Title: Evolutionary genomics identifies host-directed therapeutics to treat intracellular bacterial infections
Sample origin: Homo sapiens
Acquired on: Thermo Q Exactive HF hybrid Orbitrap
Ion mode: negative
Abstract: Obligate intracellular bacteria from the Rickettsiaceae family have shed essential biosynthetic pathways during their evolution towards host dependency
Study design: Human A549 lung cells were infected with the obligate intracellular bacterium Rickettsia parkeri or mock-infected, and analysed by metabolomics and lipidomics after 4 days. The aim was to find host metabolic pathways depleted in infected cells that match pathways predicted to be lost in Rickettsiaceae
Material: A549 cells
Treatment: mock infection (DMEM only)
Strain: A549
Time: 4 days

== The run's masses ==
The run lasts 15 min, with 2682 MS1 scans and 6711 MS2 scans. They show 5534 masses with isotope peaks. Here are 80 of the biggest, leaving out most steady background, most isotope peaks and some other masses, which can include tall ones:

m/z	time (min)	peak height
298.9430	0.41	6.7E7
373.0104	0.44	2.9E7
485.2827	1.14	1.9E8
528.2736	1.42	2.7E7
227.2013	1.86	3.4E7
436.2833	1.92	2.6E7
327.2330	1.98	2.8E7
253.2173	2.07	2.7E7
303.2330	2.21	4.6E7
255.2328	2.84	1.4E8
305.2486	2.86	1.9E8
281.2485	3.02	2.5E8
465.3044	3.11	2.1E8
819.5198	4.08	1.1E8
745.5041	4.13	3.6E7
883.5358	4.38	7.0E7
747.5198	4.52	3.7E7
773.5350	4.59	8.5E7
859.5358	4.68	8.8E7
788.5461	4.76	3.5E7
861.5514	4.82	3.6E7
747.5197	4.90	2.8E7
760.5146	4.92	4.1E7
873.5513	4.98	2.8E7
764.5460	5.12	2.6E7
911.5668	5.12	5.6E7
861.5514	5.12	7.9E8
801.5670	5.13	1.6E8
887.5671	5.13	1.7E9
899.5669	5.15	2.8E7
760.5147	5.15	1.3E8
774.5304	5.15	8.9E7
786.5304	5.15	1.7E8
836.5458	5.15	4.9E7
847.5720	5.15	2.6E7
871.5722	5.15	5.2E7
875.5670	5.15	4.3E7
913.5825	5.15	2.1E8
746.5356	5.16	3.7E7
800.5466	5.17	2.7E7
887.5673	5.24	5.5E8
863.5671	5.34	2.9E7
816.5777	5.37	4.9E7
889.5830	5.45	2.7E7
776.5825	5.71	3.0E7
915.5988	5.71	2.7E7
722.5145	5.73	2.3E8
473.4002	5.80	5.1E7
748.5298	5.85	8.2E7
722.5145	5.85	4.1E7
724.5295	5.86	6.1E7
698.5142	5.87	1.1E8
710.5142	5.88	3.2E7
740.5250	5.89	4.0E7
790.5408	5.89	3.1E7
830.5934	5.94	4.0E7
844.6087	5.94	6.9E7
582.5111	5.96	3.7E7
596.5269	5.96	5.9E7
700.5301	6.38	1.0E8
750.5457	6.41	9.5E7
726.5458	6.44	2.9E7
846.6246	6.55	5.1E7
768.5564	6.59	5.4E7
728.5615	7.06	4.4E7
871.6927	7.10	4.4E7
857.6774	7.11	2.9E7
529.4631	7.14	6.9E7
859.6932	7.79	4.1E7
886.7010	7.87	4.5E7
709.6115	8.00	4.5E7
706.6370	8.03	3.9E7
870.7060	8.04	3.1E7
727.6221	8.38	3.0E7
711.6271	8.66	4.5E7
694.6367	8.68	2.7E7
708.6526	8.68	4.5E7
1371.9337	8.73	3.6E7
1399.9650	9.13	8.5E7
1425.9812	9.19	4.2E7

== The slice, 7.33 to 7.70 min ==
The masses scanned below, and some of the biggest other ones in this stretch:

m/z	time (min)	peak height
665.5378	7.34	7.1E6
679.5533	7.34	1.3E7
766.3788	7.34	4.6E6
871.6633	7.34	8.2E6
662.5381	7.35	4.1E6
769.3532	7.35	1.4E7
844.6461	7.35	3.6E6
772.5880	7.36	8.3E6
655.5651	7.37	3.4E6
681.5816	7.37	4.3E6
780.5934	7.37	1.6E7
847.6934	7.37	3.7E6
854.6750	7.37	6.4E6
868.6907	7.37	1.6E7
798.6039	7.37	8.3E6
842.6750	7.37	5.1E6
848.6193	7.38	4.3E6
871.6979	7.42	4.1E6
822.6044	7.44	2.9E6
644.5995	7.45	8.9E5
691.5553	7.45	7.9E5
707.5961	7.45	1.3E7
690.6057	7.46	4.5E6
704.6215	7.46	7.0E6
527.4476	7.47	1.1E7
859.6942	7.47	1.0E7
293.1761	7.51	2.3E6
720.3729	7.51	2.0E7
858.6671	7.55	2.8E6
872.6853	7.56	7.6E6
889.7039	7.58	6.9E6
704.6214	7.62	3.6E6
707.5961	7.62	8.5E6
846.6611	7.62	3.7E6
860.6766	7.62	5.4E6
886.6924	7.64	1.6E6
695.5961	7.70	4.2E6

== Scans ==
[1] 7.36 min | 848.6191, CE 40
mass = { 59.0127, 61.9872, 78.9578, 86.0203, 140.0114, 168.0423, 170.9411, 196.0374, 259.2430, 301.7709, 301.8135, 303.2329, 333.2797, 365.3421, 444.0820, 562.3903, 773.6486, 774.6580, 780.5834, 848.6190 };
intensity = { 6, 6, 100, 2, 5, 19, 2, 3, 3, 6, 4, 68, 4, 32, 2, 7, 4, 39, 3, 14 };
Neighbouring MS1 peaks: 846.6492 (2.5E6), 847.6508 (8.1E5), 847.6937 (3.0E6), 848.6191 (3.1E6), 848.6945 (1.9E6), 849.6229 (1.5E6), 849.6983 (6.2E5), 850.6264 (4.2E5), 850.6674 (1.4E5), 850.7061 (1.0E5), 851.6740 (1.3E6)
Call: [M-H]- of PE 20:4_24:1, C49H88NO8P (rule-based lipid annotation).
Peaks:
  848.6190 precursor
  365.3421 C24H45O2-
  303.2329 C20H31O2-
  168.0423 C4H11NO4P-
  140.0114 C2H7NO4P-

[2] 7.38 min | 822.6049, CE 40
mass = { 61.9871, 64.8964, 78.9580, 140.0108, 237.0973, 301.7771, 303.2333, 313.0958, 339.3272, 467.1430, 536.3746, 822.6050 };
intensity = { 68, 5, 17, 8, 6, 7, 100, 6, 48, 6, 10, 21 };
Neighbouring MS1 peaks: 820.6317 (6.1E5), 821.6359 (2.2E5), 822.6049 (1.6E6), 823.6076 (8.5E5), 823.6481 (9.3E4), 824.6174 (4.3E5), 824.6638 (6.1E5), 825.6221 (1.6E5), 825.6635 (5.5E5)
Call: Fragments are those of a phosphatidylethanolamine. Mass fits PE 20:4_22:0, C47H86NO8P, as [M-H]-.
Peaks:
  822.6050 precursor
  339.3272 C22H43O2-
  303.2333 C20H31O2-
  140.0108 C2H7NO4P-
  78.9580 O3P-

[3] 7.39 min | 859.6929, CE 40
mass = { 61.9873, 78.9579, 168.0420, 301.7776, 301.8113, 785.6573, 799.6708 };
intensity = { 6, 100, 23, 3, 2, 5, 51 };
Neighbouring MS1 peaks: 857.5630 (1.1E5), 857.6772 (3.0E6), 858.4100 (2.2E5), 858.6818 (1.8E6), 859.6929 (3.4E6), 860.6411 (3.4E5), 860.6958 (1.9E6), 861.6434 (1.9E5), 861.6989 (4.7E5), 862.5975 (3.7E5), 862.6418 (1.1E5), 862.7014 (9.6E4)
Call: Level 3: SM 42:1;O2 | C47H95N2O6P | [M+HCOO]-.
Peaks:
  799.6708 C46H92N2O6P- (C2H4O2 lost)
  168.0420 C4H11NO4P-

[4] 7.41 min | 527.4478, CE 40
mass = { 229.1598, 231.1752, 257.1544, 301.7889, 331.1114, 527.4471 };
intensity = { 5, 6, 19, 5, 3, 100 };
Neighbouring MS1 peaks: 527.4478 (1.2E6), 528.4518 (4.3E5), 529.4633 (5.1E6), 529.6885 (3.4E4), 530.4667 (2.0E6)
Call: Composition C35H59O3-; not identified further. Estimated probability 0.92.
Candidates for C35H60O3 [M-H]-, with the chance of each:
  CCCCCCCCCCCCCCCCCCOC(=O)C=Cc1cc(C(C)(C)C)cc(C(C)(C)C)c1O: 0.22
  CCCCCCCCCCCCCCCCCCOC(=O)C=Cc1cc(C(C)(C)C)c(O)c(C(C)(C)C)c1: 0.08
  CCCCCCCCCCCCCCCCCCOC(=O)CCc1cc(C(C)(C)C)c(O)c2c1CCCC2: 0.04
  CCCCCCCCCCCCCCCC(CC)OC(=O)C=Cc1cc(C(C)(C)C)c(O)c(C(C)(C)C)c1: 0.03
  not listed: 0.63
Peaks:
  527.4471 precursor
  257.1544 C17H21O2-
  231.1752 C16H23O-
  229.1598 C16H21O-

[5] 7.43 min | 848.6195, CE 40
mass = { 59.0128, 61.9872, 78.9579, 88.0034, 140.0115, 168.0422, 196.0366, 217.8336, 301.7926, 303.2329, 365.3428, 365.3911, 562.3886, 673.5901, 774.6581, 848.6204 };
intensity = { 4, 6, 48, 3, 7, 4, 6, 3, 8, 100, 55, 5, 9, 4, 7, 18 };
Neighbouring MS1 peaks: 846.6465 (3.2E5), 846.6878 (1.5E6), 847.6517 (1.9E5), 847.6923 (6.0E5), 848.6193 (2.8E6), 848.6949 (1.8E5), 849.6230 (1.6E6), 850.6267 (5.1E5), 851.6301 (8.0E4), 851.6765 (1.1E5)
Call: phosphatidylethanolamine; PE 20:4_24:1; C49H88NO8P; [M-H]-. Chain lengths come from the fragments; sn-positions and double-bond positions are open.
Peaks:
  848.6204 precursor
  673.5901 C40H82O5P-
  562.3886 C29H57NO7P-
  365.3428 C24H45O2-
  303.2329 C20H31O2-
  168.0422 C4H11NO4P-
  140.0115 C2H7NO4P-

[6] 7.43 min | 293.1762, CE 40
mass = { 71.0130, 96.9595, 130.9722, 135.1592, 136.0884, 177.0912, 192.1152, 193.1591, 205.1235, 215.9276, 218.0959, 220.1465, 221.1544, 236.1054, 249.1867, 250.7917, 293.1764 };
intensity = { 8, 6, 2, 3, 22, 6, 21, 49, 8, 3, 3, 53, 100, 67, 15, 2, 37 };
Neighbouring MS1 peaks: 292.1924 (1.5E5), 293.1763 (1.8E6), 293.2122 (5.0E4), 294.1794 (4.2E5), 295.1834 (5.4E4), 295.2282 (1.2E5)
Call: Level 4: C17H25O4-.
Peaks:
  293.1764 precursor
  249.1867 C16H25O2- (CO2 lost)
  236.1054 C13H16O4-•
  221.1544 C14H21O2- (C3H4O2 lost)
  220.1465 C14H20O2-•
  205.1235 C13H17O2- (C4H8O2 lost)
  193.1591 C13H21O-
  192.1152 C12H16O2-•
  177.0912 C11H13O2-
  136.0884 C9H12O-•
  71.0130 C3H3O2-

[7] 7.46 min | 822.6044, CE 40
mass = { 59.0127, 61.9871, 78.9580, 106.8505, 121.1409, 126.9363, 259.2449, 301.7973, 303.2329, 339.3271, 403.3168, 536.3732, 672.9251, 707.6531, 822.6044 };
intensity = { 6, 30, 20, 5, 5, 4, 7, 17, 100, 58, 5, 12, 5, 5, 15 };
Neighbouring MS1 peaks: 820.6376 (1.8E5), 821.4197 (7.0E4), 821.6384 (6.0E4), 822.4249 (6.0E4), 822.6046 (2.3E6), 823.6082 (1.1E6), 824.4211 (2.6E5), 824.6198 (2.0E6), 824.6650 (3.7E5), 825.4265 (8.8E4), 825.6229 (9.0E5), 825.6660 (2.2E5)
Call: Composition C47H85NO8P-; not identified further. A better scan would help confirm this. Estimated probability 0.96.
Peaks:
  822.6044 precursor
  536.3732 C27H55NO7P-
  339.3271 C22H43O2-
  303.2329 C20H31O2-

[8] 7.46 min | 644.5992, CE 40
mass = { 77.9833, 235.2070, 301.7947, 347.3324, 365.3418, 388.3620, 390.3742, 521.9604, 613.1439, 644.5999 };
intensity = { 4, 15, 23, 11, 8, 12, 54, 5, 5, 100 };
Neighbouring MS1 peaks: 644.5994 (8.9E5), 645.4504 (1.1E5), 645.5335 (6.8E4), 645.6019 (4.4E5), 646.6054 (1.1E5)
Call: Lipid Cer 42:3;O2 (C42H79NO3, [M-H]-); chains and positions are not fixed. Estimated probability 0.94.
Peaks:
  644.5999 precursor
  390.3742 C26H48NO-
  365.3418 C24H45O2-
  347.3324 C24H43O-
  235.2070 C16H27O-

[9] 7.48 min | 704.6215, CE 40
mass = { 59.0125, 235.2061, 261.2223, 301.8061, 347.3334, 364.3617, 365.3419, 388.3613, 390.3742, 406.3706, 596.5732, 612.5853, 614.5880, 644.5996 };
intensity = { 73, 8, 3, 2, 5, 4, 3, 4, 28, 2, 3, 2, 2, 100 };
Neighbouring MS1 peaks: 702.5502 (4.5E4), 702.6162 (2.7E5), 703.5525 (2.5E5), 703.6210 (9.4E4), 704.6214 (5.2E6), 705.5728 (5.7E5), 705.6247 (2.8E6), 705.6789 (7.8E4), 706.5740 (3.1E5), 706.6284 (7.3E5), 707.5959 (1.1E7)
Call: Comes out with scan 8, and together they fit one molecule, C42H79NO3, as [M-H]- there and [M+CH3COO]- here. The ion is then C44H82NO5-.
Peaks:
  644.5996 C42H78NO3- (C2H4O2 lost)
  390.3742 C26H48NO-
  235.2061 C16H27O-

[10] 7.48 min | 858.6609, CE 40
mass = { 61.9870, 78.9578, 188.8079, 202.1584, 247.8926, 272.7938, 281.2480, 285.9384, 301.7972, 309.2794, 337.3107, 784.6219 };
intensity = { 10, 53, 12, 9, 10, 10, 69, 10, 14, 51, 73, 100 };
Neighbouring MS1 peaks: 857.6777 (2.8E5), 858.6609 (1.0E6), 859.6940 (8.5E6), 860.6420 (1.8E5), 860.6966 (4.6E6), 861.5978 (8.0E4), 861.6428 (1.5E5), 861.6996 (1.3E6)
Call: Composition C48H93NO9P-; not identified further. Estimated probability 0.97.
Peaks:
  784.6219 C45H87NO7P- (C3H6O2 lost)
  337.3107 C22H41O2-
  309.2794 C20H37O2-
  281.2480 C18H33O2-

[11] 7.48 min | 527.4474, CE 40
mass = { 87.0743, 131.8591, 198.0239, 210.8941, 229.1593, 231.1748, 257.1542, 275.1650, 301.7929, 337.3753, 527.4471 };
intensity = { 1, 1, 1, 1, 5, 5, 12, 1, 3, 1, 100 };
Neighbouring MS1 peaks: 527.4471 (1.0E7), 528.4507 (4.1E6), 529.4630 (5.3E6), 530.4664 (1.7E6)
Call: Likely formula C35H60O3 ([M-H]-, ion C35H59O3-). Estimated probability 0.97.
Candidates for C35H60O3 [M-H]-, with the chance of each:
  CCCCCCCCCCCCCCCCCCOC(=O)C=Cc1cc(C(C)(C)C)c(O)c(C(C)(C)C)c1: 0.23
  CCCCCCCCCCCCCCCCCCOC(=O)C=Cc1cc(C(C)(C)C)cc(C(C)(C)C)c1O: 0.08
  octadecyl 2-(3,5-ditert-butyl-2-hydroxyphenyl)prop-2-enoate, C=C(C(=O)OCCCCCCCCCCCCCCCCCC)c1cc(C(C)(C)C)cc(C(C)(C)C)c1O: 0.03
  not listed: 0.66
Peaks:
  527.4471 precursor
  275.1650 C17H23O3-
  257.1542 C17H21O2-
  231.1748 C16H23O-
  229.1593 C16H21O-

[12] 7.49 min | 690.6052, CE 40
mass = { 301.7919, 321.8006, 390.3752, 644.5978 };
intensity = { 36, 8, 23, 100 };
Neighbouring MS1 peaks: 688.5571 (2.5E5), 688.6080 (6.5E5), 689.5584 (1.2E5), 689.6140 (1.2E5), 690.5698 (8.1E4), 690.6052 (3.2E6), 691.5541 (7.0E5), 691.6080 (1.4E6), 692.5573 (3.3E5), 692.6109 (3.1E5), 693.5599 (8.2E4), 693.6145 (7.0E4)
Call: Appears at about the same time as scan 8, and together they fit one molecule, C42H79NO3, as [M-H]- there and [M+HCOO]- here. That would make the ion C43H80NO5-.
Peaks:
  644.5978 C42H78NO3- (CH2O2 lost)

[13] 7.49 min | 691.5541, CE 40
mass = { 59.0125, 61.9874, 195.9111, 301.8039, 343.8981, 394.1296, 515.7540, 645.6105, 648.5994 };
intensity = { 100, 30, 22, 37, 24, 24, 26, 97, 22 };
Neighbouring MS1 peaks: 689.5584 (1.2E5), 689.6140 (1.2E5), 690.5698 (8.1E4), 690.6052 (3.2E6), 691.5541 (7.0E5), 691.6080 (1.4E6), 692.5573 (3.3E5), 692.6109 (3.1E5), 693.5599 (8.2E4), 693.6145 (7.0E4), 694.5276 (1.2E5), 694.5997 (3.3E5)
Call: Reads as inorganic or metal-containing ion. Estimated probability 0.65. The spectrum may be mixed.

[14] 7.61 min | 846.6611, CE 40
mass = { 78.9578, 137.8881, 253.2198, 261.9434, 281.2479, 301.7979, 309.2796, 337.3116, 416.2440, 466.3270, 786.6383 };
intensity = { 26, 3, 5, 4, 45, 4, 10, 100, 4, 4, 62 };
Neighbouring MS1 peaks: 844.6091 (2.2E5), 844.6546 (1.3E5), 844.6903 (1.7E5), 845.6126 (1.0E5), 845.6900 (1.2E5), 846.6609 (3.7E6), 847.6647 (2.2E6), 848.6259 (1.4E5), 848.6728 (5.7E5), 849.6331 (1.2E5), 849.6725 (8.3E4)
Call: A weak lead: PC O-38:1, C46H92NO7P, [M+HCOO]-. Estimated probability 0.63.
Peaks:
  786.6383 C45H89NO7P- (C2H4O2 lost)
  337.3116 C22H41O2-
  309.2796 C20H37O2-
  281.2479 C18H33O2-

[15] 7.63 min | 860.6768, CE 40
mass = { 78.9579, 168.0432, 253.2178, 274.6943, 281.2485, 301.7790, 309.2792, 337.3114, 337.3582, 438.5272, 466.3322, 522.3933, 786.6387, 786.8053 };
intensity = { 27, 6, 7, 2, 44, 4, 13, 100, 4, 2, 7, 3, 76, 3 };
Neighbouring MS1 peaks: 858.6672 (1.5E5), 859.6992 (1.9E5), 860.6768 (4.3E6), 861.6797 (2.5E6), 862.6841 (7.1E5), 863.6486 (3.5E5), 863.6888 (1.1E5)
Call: Appears at about the same time as scan 14, and the two masses fit one molecule, C46H92NO7P, as [M+HCOO]- there and [M+CH3COO]- here. The ion is then C48H95NO9P-.
Peaks:
  786.6387 C45H89NO7P- (C3H6O2 lost)
  466.3322 C30H44NO3-
  337.3114 C22H41O2-
  309.2792 C20H37O2-
  281.2485 C18H33O2-
  253.2178 C16H29O2-
  168.0432 C4H11NO4P-

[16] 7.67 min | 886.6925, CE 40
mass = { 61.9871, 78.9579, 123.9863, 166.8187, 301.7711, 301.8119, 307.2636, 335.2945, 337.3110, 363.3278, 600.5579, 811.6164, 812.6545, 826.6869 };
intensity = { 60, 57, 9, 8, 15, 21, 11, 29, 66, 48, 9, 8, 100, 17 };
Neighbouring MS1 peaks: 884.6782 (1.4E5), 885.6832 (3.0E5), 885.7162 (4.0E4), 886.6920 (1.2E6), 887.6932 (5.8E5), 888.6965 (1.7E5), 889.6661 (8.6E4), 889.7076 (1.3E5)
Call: Composition C50H97NO9P-; not identified further. Estimated probability 0.97. Class: Glycerophospholipids.
Peaks:
  812.6545 C47H91NO7P- (C3H6O2 lost)
  600.5579 C36H74NO5-
  337.3110 C22H41O2-
  335.2945 C22H39O2-
  307.2636 C20H35O2-

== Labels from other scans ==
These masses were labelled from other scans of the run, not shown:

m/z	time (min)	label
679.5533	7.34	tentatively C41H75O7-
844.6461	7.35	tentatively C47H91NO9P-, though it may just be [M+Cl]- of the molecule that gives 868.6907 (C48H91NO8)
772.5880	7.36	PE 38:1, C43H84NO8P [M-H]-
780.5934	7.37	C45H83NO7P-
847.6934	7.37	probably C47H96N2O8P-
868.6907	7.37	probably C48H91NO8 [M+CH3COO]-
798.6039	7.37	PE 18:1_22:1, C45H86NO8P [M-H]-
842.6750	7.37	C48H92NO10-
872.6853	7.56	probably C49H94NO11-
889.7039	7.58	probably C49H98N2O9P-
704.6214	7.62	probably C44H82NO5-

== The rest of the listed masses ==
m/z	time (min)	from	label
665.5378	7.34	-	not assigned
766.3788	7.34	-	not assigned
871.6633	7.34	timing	probably [M+NO3]- of the molecule that gives 868.6907 (C48H91NO8)
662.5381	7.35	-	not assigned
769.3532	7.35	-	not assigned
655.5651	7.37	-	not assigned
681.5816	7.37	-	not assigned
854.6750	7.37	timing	probably [M+HCOO]- of the molecule that gives 868.6907 (C48H91NO8)
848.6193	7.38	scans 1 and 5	PE 20:4_24:1, C49H88NO8P [M-H]-
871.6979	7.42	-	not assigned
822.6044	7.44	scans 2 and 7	PE 20:4_22:0, C47H86NO8P [M-H]-
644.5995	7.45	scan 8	Cer 42:3;O2, C42H79NO3 [M-H]-
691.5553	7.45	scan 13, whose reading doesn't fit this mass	not assigned
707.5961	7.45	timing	probably [M+NO3]- of the molecule that gives 644.5995 (Cer 42:3;O2)
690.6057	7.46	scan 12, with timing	probably [M+HCOO]- of the molecule that gives 644.5995 (Cer 42:3;O2)
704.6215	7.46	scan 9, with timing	probably [M+CH3COO]- of the molecule that gives 644.5995 (Cer 42:3;O2)
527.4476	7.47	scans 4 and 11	probably C35H60O3 [M-H]-
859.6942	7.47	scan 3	SM 42:1;O2, C47H95N2O6P [M+HCOO]-
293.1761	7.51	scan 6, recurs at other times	C17H25O4- (perhaps background, or a peak's tail)
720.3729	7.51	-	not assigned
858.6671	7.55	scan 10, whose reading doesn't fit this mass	not assigned
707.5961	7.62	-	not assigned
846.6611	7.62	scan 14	tentatively PC O-38:1, C46H92NO7P [M+HCOO]-
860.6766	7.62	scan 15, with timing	probably [M+CH3COO]- of the molecule that gives 846.6611 (tentatively PC O-38:1)
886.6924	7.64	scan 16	C50H97NO9P-
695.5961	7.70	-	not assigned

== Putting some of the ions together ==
- At 7.37 min, 3 masses probably come from one molecule, C48H91NO8: 868.6907 [M+CH3COO]-, 854.6750 [M+HCOO]- and 871.6633 [M+NO3]-.
- At 7.45 min, 4 masses probably come from one molecule, Cer 42:3;O2 (C42H79NO3): 644.5995 [M-H]-, 690.6057 [M+HCOO]-, 704.6215 [M+CH3COO]- and 707.5961 [M+NO3]-.
- At 7.62 min, 2 masses probably come from one molecule, tentatively PC O-38:1 (C46H92NO7P): 846.6611 [M+HCOO]- and 860.6766 [M+CH3COO]-.